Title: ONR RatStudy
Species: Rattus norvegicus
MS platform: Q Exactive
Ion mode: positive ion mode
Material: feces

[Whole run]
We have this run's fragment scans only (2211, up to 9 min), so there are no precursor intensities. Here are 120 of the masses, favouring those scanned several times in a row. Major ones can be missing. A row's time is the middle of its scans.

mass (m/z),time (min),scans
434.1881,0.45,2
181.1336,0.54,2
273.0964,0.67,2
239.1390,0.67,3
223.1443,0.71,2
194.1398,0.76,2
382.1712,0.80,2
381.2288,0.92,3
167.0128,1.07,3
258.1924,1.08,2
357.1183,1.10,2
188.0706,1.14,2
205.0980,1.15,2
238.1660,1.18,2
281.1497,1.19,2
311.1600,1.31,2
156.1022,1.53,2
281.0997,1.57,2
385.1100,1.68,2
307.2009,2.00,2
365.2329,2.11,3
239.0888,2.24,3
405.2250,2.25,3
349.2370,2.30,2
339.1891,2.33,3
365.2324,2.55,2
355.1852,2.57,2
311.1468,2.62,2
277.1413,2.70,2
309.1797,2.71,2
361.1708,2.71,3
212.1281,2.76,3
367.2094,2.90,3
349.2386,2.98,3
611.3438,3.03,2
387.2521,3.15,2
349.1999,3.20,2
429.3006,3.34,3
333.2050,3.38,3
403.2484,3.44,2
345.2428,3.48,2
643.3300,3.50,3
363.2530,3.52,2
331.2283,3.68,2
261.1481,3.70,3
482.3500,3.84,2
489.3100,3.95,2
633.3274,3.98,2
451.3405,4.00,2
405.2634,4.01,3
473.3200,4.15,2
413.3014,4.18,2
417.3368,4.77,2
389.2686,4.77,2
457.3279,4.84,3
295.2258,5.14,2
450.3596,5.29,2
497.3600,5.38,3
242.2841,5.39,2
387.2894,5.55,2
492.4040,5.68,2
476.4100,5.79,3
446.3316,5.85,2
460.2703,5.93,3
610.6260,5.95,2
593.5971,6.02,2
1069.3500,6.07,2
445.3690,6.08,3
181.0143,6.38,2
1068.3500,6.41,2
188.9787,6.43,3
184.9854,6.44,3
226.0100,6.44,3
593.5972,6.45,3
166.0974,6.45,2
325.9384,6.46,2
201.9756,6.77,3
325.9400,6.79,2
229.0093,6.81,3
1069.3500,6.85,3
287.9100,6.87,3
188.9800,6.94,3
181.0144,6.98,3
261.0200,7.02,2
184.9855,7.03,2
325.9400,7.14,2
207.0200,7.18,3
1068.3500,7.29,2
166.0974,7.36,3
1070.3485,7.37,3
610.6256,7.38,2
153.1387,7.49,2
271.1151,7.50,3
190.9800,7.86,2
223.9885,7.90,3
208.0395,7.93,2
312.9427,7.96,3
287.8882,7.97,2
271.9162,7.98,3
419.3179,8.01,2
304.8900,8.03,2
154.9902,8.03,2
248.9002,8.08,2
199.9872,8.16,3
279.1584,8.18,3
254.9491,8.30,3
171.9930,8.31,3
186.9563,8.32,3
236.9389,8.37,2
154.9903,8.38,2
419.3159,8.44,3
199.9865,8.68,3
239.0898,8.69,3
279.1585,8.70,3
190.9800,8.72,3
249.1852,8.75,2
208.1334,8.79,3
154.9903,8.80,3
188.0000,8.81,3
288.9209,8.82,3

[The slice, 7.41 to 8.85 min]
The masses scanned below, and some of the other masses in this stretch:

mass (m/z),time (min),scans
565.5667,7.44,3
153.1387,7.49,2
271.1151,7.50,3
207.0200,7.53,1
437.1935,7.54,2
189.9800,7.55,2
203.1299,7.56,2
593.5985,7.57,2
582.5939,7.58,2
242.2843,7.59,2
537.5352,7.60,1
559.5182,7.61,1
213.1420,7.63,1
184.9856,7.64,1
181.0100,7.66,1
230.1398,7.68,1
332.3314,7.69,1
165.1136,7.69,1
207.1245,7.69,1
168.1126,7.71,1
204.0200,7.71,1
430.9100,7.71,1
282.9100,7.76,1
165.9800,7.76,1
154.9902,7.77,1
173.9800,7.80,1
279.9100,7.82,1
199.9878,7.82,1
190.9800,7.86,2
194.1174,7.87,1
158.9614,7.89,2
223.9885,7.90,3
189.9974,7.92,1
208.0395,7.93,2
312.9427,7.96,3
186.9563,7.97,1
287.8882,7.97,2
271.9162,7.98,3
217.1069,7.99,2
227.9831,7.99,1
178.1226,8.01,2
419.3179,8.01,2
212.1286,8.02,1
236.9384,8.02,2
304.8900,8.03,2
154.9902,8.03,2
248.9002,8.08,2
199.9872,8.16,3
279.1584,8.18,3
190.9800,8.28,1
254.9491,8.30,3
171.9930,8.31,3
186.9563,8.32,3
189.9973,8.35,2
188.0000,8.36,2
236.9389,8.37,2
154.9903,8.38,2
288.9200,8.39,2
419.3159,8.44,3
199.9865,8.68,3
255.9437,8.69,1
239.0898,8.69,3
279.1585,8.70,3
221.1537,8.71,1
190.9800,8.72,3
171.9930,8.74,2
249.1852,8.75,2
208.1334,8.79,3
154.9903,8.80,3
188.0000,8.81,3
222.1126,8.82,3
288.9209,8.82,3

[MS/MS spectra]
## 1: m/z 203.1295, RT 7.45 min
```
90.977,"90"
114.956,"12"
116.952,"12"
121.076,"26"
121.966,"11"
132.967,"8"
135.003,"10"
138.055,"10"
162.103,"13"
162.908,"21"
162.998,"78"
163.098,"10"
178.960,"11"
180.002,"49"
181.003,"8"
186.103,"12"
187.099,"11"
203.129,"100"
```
Best ion formula, uncertain: C11H15N4+. This spectrum alone may not be enough to confirm it. Some main peaks are unassigned, so the spectrum may be mixed.

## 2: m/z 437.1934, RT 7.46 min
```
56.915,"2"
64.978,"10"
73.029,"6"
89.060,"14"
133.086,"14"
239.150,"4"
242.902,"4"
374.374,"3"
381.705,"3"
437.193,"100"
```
Best ion formula, uncertain: C24H30NaO6+. Confidence 0.69.
Peaks:
73.029 = C3H5O2+
239.150 = C10H23O6+ (C14H7Na lost)
437.193 = precursor

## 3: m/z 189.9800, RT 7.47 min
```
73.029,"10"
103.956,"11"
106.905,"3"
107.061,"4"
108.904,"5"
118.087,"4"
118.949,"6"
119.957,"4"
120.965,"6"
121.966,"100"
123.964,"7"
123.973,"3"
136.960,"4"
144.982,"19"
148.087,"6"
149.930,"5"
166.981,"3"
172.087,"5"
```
Reads as inorganic or metal-containing ion. Confidence 0.80.

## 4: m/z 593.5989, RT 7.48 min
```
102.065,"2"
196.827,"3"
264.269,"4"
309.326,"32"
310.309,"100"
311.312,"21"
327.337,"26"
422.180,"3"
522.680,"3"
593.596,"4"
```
Likely CCCCCCCCCCCCCCCCCC(=O)NCCNC(=O)CCCCCCCCCCCCCCCCC or a close isomer (C38H76N2O2, [M+H]+). Confidence 0.75.
Peaks:
264.269 = C18H34N+
309.326 = C20H41N2+
310.309 = C20H40NO+
327.337 = C20H43N2O+
593.596 = precursor

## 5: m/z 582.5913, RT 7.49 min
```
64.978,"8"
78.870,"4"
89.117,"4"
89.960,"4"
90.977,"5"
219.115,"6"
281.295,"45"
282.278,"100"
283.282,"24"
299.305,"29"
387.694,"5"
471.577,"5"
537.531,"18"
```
Likely N-[2-(hexadecanoylamino)ethyl]octadecanamide, CCCCCCCCCCCCCCCCCC(=O)NCCNC(=O)CCCCCCCCCCCCCCC or a close isomer (C36H72N2O2, [M+NH4]+). Confidence 0.70.
Peaks:
281.295 = C18H37N2+
282.278 = C18H36NO+
299.305 = C18H39N2O+

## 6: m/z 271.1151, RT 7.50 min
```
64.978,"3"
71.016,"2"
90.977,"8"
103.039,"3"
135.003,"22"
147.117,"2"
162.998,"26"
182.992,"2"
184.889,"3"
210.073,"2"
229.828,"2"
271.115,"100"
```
By mass alone: 147.117 C11H15+, 103.039 C4H7O3+.

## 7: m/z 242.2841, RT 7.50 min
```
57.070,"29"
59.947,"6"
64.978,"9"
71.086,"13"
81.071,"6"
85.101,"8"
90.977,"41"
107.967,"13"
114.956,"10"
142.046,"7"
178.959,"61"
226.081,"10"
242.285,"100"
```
Ion formula C16H36N+; adduct and structure open.

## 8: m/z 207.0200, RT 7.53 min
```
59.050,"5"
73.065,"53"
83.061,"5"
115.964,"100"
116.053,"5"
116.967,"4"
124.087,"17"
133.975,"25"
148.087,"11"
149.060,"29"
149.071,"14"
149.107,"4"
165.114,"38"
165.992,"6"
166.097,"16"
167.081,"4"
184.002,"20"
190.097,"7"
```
Reads as inorganic or metal-containing ion. This scan alone may not settle the call. Confidence 0.78.

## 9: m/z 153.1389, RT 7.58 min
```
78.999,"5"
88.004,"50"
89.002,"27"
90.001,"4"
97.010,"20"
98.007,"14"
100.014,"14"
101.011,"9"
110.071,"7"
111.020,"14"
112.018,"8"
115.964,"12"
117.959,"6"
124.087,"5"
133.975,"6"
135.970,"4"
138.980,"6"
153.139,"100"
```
Best ion formula, uncertain: C9H17N2+. This scan alone may not settle the call. Some main peaks are unassigned, so the spectrum may be mixed.

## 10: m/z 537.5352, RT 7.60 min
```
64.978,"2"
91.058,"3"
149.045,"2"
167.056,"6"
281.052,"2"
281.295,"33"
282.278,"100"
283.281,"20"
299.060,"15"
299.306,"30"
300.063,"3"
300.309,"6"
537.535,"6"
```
[M+H]+ of C34H68N2O2; a weak lead is N-[2-(hexadecanoylamino)ethyl]hexadecanamide, CCCCCCCCCCCCCCCC(=O)NCCNC(=O)CCCCCCCCCCCCCCC or something close to it. Confidence 0.62. Class: Fatty Acyls. This scan alone may not settle the call.
Peaks:
281.295 = C18H37N2+
282.278 = C18H36NO+
299.306 = C18H39N2O+
537.535 = precursor

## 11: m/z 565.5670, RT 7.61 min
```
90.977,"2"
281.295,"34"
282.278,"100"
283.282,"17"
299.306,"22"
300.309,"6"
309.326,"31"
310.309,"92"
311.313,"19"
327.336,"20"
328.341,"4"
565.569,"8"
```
Likely N-[2-(hexadecanoylamino)ethyl]octadecanamide, CCCCCCCCCCCCCCCCCC(=O)NCCNC(=O)CCCCCCCCCCCCCCC or a close isomer (C36H72N2O2, [M+H]+). Confidence 0.73.
Peaks:
281.295 = C18H37N2+
282.278 = C18H36NO+
299.306 = C18H39N2O+
309.326 = C20H41N2+
310.309 = C20H40NO+
327.336 = C20H43N2O+
565.569 = precursor

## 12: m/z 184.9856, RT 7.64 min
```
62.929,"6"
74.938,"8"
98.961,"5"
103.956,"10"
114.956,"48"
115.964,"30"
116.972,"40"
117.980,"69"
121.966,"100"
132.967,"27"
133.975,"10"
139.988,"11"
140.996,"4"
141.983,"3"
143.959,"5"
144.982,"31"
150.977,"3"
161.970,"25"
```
Reads as inorganic or metal-containing ion. Confidence 0.80.

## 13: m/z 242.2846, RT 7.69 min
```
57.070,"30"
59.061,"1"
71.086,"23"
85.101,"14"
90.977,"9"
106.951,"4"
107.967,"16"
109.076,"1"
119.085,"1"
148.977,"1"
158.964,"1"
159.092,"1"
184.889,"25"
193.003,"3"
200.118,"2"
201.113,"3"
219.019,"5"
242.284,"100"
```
Ion formula C16H36N+; adduct and structure open. Confidence 1.00. Class: Organonitrogen compounds.
Peaks:
57.070 = C4H9+ (C12H27N lost)
71.086 = C5H11+ (C11H25N lost)
85.101 = C6H13+ (C10H23N lost)
242.284 = precursor

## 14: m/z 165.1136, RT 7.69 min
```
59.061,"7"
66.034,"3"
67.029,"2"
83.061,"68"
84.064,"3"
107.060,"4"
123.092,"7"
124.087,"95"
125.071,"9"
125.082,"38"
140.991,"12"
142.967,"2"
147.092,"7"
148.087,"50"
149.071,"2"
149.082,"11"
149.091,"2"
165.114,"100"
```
Ion formula C8H13N4+; adduct and structure open. Confidence 1.00.
Peaks:
59.061 = C2H7N2+ (C6H6N2 lost)
83.061 = C4H7N2+ (C4H6N2 lost)
123.092 = C7H11N2+ (CH2N2 lost)
124.087 = C6H10N3+ (C2H3N lost)
125.082 = C5H9N4+ (C3H4 lost)
148.087 = C8H10N3+ (NH3 lost)
149.082 = C7H9N4+ (CH4 lost)
165.114 = precursor

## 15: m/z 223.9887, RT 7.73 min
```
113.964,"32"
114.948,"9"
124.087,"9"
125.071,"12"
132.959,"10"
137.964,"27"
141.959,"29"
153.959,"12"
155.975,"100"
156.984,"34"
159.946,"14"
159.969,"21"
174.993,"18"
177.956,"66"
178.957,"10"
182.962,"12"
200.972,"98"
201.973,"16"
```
Reads as inorganic or metal-containing ion. Confidence 0.80.

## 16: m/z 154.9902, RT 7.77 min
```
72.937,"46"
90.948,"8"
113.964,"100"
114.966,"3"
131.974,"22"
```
Reads as inorganic or metal-containing ion. Confidence 0.80.

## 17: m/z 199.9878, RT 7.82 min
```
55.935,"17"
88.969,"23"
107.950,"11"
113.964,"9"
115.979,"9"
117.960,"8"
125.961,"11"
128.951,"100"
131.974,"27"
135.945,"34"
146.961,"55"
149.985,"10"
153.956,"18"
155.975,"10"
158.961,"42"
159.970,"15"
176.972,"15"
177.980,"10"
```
Reads as inorganic or metal-containing ion. Confidence 0.80.

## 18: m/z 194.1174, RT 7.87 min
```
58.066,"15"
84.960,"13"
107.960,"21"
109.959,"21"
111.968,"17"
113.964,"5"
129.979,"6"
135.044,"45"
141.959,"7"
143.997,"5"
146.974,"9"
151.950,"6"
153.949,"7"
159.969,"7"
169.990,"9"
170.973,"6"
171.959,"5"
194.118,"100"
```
Ion formula C11H16NO2+; adduct and structure open. This scan alone may not settle the call.

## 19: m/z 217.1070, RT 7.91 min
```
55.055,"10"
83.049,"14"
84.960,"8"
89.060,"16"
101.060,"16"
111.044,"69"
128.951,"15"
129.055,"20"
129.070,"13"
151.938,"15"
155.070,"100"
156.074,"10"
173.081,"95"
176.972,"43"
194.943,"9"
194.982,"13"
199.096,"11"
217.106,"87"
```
[M+H]+ of C10H16O5; a weak lead is Lactone G (AA-DEG), O=C1CCCCC(=O)OCCOCCO1 or something close to it. Confidence 0.60.
Ranked candidates for C10H16O5 [M+H]+:
Lactone G (AA-DEG), O=C1CCCCC(=O)OCCOCCO1 (0.30)
not listed (0.70)
Peaks:
55.055 = C4H7+ (C6H10O5 lost)
83.049 = C5H7O+ (C5H10O4 lost)
89.060 = C4H9O2+ (C6H8O3 lost)
101.060 = C5H9O2+ (C5H8O3 lost)
111.044 = C6H7O2+ (C4H10O3 lost)
129.055 = C6H9O3+ (C4H8O2 lost)
155.070 = C8H11O3+ (C2H6O2 lost)
173.081 = C8H13O4+ (C2H4O lost)
199.096 = C10H15O4+ (H2O lost)
217.106 = precursor

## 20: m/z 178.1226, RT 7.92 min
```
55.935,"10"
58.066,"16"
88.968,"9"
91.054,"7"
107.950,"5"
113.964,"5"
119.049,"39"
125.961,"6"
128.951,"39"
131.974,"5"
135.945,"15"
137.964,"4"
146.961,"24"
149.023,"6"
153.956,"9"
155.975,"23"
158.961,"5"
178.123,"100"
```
Tentatively trimethyl(phenacyl)azanium, C[N+](C)(C)CC(=O)c1ccccc1 (C11H16NO, [M]+).

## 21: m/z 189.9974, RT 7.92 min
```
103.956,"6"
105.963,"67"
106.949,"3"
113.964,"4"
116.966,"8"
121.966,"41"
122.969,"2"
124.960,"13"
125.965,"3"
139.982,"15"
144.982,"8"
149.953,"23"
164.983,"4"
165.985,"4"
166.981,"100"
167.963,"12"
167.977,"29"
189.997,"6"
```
Reads as inorganic or metal-containing ion. Confidence 0.80.

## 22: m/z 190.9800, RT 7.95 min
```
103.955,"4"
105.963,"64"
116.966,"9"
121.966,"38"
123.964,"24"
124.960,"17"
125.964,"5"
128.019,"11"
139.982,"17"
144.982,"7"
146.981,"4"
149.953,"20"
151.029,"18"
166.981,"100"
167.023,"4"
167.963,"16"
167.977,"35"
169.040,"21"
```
Reads as inorganic or metal-containing ion. Confidence 0.80.

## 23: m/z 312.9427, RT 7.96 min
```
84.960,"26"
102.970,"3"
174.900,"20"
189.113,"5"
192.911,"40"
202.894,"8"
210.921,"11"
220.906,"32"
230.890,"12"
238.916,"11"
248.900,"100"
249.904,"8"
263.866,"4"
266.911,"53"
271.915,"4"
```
Reads as inorganic or metal-containing ion. Confidence 0.80.

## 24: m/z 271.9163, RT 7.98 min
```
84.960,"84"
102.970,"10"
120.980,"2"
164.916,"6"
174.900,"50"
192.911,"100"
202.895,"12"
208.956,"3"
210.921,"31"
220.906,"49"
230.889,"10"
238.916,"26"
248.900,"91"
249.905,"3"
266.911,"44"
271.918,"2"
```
Reads as inorganic or metal-containing ion. Confidence 0.80.

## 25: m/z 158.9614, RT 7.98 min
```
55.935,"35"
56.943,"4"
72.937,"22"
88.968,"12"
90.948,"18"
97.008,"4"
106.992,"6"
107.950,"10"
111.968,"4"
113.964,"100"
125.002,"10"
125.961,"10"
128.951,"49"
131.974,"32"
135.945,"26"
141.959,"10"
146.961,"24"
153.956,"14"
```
Reads as salt cluster ion. Confidence 0.80.

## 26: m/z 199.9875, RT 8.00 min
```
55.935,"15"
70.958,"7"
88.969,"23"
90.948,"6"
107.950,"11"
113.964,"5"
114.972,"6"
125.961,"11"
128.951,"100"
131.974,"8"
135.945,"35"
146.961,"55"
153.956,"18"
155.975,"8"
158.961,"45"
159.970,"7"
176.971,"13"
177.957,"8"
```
Reads as inorganic or metal-containing ion. Confidence 0.80.

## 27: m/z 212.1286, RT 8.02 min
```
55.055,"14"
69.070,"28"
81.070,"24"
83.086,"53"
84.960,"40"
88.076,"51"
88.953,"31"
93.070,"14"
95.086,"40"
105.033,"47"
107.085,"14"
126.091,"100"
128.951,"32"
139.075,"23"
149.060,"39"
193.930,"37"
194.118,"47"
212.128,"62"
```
Ion formula C11H18NO3+; adduct and structure open. Confidence 1.00.
Peaks:
55.055 = C4H7+ (C7H11NO3 lost)
69.070 = C5H9+ (C6H9NO3 lost)
81.070 = C6H9+ (C5H9NO3 lost)
83.086 = C6H11+ (C5H7NO3 lost)
93.070 = C7H9+ (C4H9NO3 lost)
95.086 = C7H11+ (C4H7NO3 lost)
105.033 = C7H5O+
107.085 = C8H11+ (C3H7NO3 lost)
139.075 = C8H11O2+ (C3H7NO lost)
149.060 = C9H9O2+
194.118 = C11H16NO2+ (H2O lost)
212.128 = precursor

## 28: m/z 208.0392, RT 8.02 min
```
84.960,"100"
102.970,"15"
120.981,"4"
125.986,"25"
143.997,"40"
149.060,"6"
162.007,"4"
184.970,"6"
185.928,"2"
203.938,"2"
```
Likely calcium adduct ion: CaC7H10N3O2+. Confidence 0.80.

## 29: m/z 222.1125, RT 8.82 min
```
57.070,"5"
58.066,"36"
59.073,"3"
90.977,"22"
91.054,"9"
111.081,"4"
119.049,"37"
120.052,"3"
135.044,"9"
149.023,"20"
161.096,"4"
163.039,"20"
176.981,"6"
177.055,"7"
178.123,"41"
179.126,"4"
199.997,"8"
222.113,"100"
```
Ion formula C12H16NO3+; adduct and structure open. Confidence 1.00.
Ranked candidates for C12H16NO3 [M]+:
C[N+](C)(C)CC(=O)c1ccc(C(=O)O)cc1 (in silico) (0.09)
C[N+](C)(C)C(C(=O)O)C(=O)c1ccccc1 (in silico) (0.07)
not listed (0.84)
Peaks:
57.070 = C4H9+ (C8H7NO3 lost)
58.066 = C3H8N+ (C9H8O3 lost)
91.054 = C7H7+ (C5H9NO3 lost)
111.081 = C7H11O+ (C5H5NO2 lost)
119.049 = C8H7O+ (C4H9NO2 lost)
135.044 = C8H7O2+ (C4H9NO lost)
149.023 = C8H5O3+ (C4H11N lost)
161.096 = C11H13O+ (CH3NO2 lost)
163.039 = C9H7O3+ (C3H9N lost)
177.055 = C10H9O3+ (C2H7N lost)
178.123 = C11H16NO+ (CO2 lost)
222.113 = precursor

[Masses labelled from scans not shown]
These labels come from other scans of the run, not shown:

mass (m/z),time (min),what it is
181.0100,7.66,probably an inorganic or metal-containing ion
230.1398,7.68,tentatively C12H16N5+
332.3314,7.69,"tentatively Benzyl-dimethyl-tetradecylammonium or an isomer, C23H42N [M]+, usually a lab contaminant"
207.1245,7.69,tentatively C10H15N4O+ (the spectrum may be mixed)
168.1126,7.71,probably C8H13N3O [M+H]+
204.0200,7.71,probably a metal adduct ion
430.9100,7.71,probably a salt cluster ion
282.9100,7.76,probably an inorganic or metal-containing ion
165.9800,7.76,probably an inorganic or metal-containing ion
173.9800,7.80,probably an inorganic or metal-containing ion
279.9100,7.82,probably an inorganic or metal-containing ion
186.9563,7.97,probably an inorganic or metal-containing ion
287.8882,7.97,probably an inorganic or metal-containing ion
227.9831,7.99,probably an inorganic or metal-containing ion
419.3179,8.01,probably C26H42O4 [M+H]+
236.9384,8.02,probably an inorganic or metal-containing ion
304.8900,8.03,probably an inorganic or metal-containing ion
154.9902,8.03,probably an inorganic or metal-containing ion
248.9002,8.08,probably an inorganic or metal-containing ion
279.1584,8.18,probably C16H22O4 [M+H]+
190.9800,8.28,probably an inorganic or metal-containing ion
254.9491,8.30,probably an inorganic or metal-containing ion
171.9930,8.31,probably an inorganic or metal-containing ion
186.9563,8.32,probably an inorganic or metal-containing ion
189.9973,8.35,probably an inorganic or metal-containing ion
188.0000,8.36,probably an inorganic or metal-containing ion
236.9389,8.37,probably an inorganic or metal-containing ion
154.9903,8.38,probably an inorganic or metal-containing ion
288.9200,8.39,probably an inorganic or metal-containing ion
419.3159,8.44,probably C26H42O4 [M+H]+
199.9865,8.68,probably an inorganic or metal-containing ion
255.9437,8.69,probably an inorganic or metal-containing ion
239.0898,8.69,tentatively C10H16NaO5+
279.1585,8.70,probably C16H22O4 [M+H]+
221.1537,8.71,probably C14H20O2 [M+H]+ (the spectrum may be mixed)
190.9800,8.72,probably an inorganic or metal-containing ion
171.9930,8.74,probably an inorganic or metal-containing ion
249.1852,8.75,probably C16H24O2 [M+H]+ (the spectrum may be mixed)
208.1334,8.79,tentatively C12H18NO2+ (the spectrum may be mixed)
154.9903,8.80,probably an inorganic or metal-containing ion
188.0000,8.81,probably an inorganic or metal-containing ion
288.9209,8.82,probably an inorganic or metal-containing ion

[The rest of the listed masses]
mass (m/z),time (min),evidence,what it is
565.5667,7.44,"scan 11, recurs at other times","likely N-[2-(hexadecanoylamino)ethyl]octadecanamide or an isomer, C36H72N2O2 [M+H]+, usually a lab contaminant (perhaps background, or a peak's tail)"
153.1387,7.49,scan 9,tentatively C9H17N2+ (the spectrum may be mixed)
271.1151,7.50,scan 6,unassigned
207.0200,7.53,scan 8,probably an inorganic or metal-containing ion
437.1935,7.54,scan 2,tentatively C24H30NaO6+
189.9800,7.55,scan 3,probably an inorganic or metal-containing ion
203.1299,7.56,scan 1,tentatively C11H15N4+ (the spectrum may be mixed)
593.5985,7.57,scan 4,"likely CCCCCCCCCCCCCCCCCC(=O)NCCNC(=O)CCCCCCCCCCCCCCCCC or an isomer, C38H76N2O2 [M+H]+, usually a lab contaminant"
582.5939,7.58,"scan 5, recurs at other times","likely N-[2-(hexadecanoylamino)ethyl]octadecanamide or an isomer, C36H72N2O2 [M+NH4]+, usually a lab contaminant (perhaps background, or a peak's tail)"
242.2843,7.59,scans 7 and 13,probably C16H36N+
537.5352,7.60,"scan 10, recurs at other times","tentatively N-[2-(hexadecanoylamino)ethyl]hexadecanamide or an isomer, C34H68N2O2 [M+H]+, usually a lab contaminant (perhaps background, or a peak's tail)"
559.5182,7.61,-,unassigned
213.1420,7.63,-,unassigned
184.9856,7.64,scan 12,probably an inorganic or metal-containing ion
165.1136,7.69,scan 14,C8H13N4+
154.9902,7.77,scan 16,probably an inorganic or metal-containing ion
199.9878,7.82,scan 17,probably an inorganic or metal-containing ion
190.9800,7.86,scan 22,probably an inorganic or metal-containing ion
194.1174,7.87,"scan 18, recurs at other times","probably C11H16NO2+ (perhaps background, or a peak's tail)"
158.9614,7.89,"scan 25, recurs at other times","probably a salt cluster ion (perhaps background, or a peak's tail)"
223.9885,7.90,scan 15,probably an inorganic or metal-containing ion
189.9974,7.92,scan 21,probably an inorganic or metal-containing ion
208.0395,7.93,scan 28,probably a calcium adduct ion
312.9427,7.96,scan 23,probably an inorganic or metal-containing ion
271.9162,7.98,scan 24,probably an inorganic or metal-containing ion
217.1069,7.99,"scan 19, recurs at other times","tentatively Lactone G (AA-DEG) or an isomer, C10H16O5 [M+H]+, usually a lab contaminant (perhaps background, or a peak's tail)"
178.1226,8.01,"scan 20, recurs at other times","tentatively trimethyl(phenacyl)azanium, C11H16NO [M]+ (perhaps background, or a peak's tail)"
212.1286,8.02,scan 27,C11H18NO3+
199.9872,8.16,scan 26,probably an inorganic or metal-containing ion
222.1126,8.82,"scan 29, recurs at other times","C12H16NO3+ (perhaps background, or a peak's tail)"